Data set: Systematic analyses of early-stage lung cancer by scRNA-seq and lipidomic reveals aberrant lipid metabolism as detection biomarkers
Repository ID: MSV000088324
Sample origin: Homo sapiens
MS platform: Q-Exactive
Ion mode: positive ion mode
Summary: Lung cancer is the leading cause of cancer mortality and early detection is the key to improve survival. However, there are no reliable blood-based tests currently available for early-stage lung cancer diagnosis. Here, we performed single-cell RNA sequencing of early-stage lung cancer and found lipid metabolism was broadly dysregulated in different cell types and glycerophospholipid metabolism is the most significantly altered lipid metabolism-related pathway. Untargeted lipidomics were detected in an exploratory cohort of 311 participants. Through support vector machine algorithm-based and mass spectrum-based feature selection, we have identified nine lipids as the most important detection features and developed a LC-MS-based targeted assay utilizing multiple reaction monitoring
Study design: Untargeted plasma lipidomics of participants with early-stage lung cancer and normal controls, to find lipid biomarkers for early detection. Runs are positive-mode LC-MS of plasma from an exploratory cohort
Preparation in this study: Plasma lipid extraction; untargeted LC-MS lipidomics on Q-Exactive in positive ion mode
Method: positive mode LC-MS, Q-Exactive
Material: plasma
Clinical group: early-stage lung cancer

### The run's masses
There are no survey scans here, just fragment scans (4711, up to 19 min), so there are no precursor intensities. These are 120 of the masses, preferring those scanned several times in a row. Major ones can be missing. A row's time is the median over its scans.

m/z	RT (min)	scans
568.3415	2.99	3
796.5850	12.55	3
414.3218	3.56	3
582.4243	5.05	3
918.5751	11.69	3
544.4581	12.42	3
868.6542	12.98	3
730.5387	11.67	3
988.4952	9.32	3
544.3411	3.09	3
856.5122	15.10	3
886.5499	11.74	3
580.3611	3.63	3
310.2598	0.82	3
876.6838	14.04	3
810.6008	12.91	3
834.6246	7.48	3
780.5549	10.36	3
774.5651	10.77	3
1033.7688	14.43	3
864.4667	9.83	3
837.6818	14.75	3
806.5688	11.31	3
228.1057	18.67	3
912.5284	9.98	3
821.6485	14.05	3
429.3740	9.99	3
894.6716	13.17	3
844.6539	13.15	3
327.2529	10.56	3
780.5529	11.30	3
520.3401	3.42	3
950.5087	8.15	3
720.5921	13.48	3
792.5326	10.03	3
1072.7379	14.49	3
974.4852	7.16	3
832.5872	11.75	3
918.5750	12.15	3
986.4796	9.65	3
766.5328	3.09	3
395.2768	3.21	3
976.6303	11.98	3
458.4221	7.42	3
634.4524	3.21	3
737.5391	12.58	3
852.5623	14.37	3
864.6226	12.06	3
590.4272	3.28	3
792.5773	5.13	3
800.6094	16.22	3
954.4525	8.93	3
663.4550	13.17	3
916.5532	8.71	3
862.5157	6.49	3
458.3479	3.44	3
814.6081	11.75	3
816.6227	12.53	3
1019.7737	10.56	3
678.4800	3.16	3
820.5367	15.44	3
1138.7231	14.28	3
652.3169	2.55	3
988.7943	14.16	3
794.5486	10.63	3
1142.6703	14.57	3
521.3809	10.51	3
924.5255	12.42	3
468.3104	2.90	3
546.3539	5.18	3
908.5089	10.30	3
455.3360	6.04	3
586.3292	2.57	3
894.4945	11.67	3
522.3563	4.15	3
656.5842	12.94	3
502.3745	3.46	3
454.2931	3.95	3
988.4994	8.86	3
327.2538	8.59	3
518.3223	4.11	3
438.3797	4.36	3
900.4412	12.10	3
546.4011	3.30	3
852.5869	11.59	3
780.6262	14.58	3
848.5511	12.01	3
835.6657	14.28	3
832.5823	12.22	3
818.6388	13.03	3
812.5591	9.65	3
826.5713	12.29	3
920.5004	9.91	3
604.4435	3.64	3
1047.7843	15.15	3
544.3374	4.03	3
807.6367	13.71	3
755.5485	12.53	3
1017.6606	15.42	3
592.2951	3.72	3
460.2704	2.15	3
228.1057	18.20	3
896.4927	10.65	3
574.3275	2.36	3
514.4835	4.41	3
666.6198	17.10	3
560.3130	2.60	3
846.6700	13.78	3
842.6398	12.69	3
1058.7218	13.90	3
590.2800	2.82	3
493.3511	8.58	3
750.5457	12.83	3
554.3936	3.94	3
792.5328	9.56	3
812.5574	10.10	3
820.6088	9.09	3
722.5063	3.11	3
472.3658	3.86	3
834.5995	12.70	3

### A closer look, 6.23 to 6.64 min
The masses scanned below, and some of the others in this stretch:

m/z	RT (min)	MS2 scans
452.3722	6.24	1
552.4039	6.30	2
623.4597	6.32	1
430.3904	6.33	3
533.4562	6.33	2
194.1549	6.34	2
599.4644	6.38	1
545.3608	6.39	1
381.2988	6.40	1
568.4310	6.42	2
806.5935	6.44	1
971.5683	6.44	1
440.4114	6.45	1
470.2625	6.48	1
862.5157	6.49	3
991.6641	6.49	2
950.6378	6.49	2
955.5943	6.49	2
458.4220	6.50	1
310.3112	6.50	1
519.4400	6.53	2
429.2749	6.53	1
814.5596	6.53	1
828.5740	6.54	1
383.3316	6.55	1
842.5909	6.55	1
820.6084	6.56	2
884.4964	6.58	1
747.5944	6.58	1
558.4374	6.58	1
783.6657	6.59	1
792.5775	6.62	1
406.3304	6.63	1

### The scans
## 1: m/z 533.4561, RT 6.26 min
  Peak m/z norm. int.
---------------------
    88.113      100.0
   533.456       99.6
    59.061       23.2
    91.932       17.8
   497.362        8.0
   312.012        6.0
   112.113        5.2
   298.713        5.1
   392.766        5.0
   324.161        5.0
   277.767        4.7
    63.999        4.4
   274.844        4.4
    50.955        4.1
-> Ion formula C32H62NaO4+; adduct and structure open. Another ion of the same compound would help confirm this. Much of the strong signal is not assigned to this ion.

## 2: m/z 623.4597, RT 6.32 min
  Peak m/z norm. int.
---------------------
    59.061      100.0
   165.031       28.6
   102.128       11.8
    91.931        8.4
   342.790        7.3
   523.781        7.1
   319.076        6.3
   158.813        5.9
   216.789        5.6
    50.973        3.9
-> Low-mass fragments fit 102.128 C6H16N+, 59.061 C2H7N2+.

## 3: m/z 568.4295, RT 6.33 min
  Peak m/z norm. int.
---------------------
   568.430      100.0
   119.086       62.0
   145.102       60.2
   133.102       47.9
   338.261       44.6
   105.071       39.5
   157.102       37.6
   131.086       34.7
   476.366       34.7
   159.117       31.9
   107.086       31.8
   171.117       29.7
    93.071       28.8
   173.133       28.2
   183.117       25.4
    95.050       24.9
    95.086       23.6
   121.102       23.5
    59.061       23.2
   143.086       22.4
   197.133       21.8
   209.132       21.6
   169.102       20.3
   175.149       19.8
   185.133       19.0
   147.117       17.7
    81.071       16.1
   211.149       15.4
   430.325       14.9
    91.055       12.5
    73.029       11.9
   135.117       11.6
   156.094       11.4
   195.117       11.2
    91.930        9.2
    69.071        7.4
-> Low-mass fragments fit 145.102 C11H13+, 135.117 C10H15+, 133.102 C10H13+, 121.102 C9H13+, 119.086 C9H11+, 107.086 C8H11+, 105.071 C8H9+, 95.086 C7H11+, 93.071 C7H9+, 91.055 C7H7+, 81.071 C6H9+, 73.029 C3H5O2+, 69.071 C5H9+, 59.061 C2H7N2+.

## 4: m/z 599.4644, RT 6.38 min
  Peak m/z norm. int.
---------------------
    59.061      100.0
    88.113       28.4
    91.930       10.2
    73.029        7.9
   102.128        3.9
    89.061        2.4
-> Ion formula probably C33H63N2O7+. Another ion of the same compound would help confirm this. (p = 0.84).
Assigned peaks: 59.061 = C2H7N2+; 73.029 = C3H5O2+; 88.113 = C5H14N+

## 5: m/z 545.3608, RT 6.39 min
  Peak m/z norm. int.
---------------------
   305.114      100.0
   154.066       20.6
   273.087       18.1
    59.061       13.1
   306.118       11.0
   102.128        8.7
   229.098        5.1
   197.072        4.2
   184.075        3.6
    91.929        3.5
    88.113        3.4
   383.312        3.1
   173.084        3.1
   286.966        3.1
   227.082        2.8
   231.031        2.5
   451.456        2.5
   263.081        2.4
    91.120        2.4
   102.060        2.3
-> Low-mass fragments fit 102.128 C6H16N+, 59.061 C2H7N2+. Ranked ion formulas (unconfirmed): C31H49N2O6+ 0.14.

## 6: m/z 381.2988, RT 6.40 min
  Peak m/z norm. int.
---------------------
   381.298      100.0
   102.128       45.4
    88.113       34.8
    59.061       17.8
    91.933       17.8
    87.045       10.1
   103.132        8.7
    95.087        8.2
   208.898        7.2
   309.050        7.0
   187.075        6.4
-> Ion formula probably C21H42NaO4+. A better scan would help confirm this. Much of the strong signal is not assigned to this ion.

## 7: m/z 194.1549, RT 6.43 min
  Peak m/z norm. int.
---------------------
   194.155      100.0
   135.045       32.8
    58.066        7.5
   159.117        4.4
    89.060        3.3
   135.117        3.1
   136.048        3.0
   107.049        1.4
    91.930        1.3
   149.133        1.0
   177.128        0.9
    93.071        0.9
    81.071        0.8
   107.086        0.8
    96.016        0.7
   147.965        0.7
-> Ion C12H20NO+, likely [M+H]+ of C12H19NO; structure open.

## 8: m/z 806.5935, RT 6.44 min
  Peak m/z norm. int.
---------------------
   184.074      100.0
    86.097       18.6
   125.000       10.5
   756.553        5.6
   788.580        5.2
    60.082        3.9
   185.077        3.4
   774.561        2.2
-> A weak lead: PC 35:1;O2, C43H84NO10P, [M+H]+. (p = 0.57).
Assigned peaks: 86.097 = C5H12N+; 125.000 = C2H6O4P+; 184.074 = C5H15NO4P+; 756.553 = C42H79NO8P+; 788.580 = C43H83NO9P+ (H2O lost)

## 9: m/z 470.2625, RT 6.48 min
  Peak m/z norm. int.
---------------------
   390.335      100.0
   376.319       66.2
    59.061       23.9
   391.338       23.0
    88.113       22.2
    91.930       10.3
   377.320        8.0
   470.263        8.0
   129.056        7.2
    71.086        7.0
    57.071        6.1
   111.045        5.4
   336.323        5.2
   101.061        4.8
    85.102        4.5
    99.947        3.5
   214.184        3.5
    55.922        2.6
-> Ion formula probably C23H46BrNNaO2+. (p = 0.66).
Assigned peaks: 57.071 = C4H9+; 71.086 = C5H11+; 85.102 = C6H13+; 88.113 = C5H14N+; 101.061 = C5H9O2+; 336.323 = C20H43NNaO+; 376.319 = C22H43NNaO2+ (CH3Br lost); 390.335 = C23H45NNaO2+ (HBr lost); 470.263 = precursor
Chance of each structure for C23H46BrNO2 [M+Na]+: 23-bromo-N-hydroxytricosanamide, O=C(CCCCCCCCCCCCCCCCCCCCCCBr)NO (0.07); N-bromo-N-hydroxytricosanamide, CCCCCCCCCCCCCCCCCCCCCCC(=O)N(O)Br (0.03); other (0.90)

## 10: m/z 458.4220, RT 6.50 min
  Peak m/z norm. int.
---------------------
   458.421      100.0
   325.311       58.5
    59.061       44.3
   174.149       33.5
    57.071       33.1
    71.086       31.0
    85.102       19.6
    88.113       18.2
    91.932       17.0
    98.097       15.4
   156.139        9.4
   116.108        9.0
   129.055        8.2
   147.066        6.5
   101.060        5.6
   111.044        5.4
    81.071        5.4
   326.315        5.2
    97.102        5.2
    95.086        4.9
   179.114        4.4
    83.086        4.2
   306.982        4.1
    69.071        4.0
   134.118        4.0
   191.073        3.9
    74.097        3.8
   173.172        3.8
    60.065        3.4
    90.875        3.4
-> Ion formula probably C27H56NO4+. A better scan would help confirm this. (p = 0.78).
Assigned peaks: 57.071 = C4H9+; 69.071 = C5H9+; 71.086 = C5H11+; 74.097 = C4H12N+; 81.071 = C6H9+; 83.086 = C6H11+; 85.102 = C6H13+; 88.113 = C5H14N+; 95.086 = C7H11+; 97.102 = C7H13+; 98.097 = C6H12N+; 101.060 = C5H9O2+; 111.044 = C6H7O2+; 116.108 = C6H14NO+; 129.055 = C6H9O3+; 134.118 = C6H16NO2+; 147.066 = C6H11O4+; 156.139 = C9H18NO+; 174.149 = C9H20NO2+; 325.311 = C21H41O2+; 458.421 = precursor

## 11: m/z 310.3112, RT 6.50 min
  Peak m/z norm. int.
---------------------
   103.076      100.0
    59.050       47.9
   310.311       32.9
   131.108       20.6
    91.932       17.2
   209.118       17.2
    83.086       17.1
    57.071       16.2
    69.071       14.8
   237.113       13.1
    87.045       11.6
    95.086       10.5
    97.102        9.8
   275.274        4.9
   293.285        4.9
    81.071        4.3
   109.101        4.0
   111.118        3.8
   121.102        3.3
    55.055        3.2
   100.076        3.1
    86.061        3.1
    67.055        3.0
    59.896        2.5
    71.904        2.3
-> Ion formula C20H40NO+; adduct and structure open. Much of the strong signal is not assigned to this ion.

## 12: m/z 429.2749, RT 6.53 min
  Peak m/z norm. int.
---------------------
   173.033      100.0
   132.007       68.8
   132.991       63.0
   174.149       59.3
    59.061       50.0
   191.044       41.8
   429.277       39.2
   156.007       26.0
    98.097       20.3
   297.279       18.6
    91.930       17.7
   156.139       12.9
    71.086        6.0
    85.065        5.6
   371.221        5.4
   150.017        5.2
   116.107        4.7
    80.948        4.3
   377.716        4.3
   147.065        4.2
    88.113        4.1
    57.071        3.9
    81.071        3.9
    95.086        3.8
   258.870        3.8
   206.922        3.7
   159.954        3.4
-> Low-mass fragments fit 98.097 C6H12N+, 71.086 C5H11+, 59.061 C2H7N2+.

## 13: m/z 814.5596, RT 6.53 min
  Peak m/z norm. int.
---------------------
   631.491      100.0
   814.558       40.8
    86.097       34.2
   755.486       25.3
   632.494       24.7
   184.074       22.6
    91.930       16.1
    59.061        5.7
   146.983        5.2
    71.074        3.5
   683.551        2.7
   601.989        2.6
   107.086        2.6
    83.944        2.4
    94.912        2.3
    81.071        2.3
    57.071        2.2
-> Likely the lipid PC 34:1;O2 (C42H82NO10P, [M+Na]+). (p = 0.78).
Assigned peaks: 86.097 = C5H12N+; 146.983 = C2H5NaO4P+; 755.486 = C39H73NaO10P+ (C3H9N lost); 814.558 = precursor

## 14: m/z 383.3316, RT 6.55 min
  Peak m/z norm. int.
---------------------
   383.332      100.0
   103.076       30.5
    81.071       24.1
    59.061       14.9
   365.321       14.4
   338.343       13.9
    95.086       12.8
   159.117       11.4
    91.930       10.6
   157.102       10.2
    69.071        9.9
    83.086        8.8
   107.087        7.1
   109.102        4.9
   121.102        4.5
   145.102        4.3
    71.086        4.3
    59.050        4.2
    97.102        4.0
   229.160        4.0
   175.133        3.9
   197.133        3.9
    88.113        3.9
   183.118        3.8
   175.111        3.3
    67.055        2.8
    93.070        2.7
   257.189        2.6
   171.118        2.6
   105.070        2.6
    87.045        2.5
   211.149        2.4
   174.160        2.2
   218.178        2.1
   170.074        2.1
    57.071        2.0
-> Ion formula C27H43O+; adduct and structure open. (p = 0.95). Likely class: Steroids and steroid derivatives.
Assigned peaks: 57.071 = C4H9+; 59.050 = C3H7O+; 67.055 = C5H7+; 69.071 = C5H9+; 71.086 = C5H11+; 81.071 = C6H9+; 83.086 = C6H11+; 93.070 = C7H9+; 95.086 = C7H11+; 97.102 = C7H13+; 105.070 = C8H9+; 107.087 = C8H11+; 109.102 = C8H13+; 121.102 = C9H13+; 145.102 = C11H13+; 157.102 = C12H13+; 159.117 = C12H15+; 171.118 = C13H15+; 183.118 = C14H15+; 197.133 = C15H17+; 211.149 = C16H19+; 229.160 = C16H21O+; 365.321 = C27H41+ (H2O lost); 383.332 = precursor
Chance of each structure: CC(C)CCCC(C)C1CCC2C3=CC=C4CC(O)CCC4(C)C3=CCC21C as [M+H]+ (0.04); 7alpha,25-dihydroxycholesterol, CC(CCCC(C)(C)O)C1CCC2C3C(O)C=C4CC(O)CCC4(C)C3CCC12C as [M+H-2H2O]+ (0.03); alfacalcidol, C=C1C(=CC=C2CCCC3(C)C2CCC3C(C)CCCC(C)C)CC(O)CC1O as [M+H-H2O]+ (0.03); other (0.90)

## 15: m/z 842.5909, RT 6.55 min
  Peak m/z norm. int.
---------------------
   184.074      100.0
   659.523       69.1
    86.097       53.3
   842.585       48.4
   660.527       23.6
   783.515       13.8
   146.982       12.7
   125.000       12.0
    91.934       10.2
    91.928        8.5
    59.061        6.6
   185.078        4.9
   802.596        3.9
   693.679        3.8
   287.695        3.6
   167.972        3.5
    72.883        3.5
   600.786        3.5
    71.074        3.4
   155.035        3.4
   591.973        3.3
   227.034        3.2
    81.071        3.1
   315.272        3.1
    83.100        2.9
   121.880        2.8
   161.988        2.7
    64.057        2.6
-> Low-mass fragments fit 86.097 C5H12N+, 59.061 C2H7N2+. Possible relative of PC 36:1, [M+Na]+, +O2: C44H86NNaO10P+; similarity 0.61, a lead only.

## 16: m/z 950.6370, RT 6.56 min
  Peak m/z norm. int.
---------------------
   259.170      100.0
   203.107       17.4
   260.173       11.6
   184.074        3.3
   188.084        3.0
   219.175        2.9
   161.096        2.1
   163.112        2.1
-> Ion formula probably C56H88NO11+. (p = 0.51).
Assigned peaks: 203.107 = C13H15O2+; 259.170 = C17H23O2+

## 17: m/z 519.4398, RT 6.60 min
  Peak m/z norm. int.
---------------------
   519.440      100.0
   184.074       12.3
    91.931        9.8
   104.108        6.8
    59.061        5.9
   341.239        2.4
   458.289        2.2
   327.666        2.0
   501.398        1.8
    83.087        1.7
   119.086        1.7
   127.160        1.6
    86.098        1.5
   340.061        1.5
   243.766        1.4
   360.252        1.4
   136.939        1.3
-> Low-mass fragments fit 119.086 C9H11+, 104.108 C5H14NO+, 86.098 C5H12N+, 83.087 C6H11+, 59.061 C2H7N2+.

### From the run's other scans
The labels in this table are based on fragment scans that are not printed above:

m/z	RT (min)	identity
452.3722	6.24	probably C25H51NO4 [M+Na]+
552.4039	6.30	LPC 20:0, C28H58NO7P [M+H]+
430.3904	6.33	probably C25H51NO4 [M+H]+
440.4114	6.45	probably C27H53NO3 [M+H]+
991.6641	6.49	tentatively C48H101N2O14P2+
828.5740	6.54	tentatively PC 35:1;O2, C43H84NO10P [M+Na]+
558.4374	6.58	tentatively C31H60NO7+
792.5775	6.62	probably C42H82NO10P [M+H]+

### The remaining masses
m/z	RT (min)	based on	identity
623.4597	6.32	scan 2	unknown
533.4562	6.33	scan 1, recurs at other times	probably C32H62NaO4+ (the spectrum may be mixed) (perhaps background, or a peak's tail)
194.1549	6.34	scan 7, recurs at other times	probably C12H19NO [M+H]+ (perhaps background, or a peak's tail)
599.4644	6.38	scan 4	tentatively C33H63N2O7+
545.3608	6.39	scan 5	unknown
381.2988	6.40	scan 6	tentatively C21H42NaO4+ (the spectrum may be mixed)
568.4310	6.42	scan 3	unknown
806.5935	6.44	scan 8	tentatively PC 35:1;O2, C43H84NO10P [M+H]+
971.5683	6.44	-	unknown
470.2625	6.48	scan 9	tentatively C23H46BrNNaO2+
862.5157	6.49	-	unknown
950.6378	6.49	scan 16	tentatively C56H88NO11+
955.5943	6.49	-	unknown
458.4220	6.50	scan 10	tentatively C27H56NO4+
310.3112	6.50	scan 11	probably C20H40NO+ (the spectrum may be mixed)
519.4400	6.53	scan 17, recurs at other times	unknown (perhaps background, or a peak's tail)
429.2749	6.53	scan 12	unknown
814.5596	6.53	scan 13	likely PC 34:1;O2, C42H82NO10P [M+Na]+
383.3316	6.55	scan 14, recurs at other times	C27H43O+ (perhaps background, or a peak's tail)
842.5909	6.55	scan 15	unknown
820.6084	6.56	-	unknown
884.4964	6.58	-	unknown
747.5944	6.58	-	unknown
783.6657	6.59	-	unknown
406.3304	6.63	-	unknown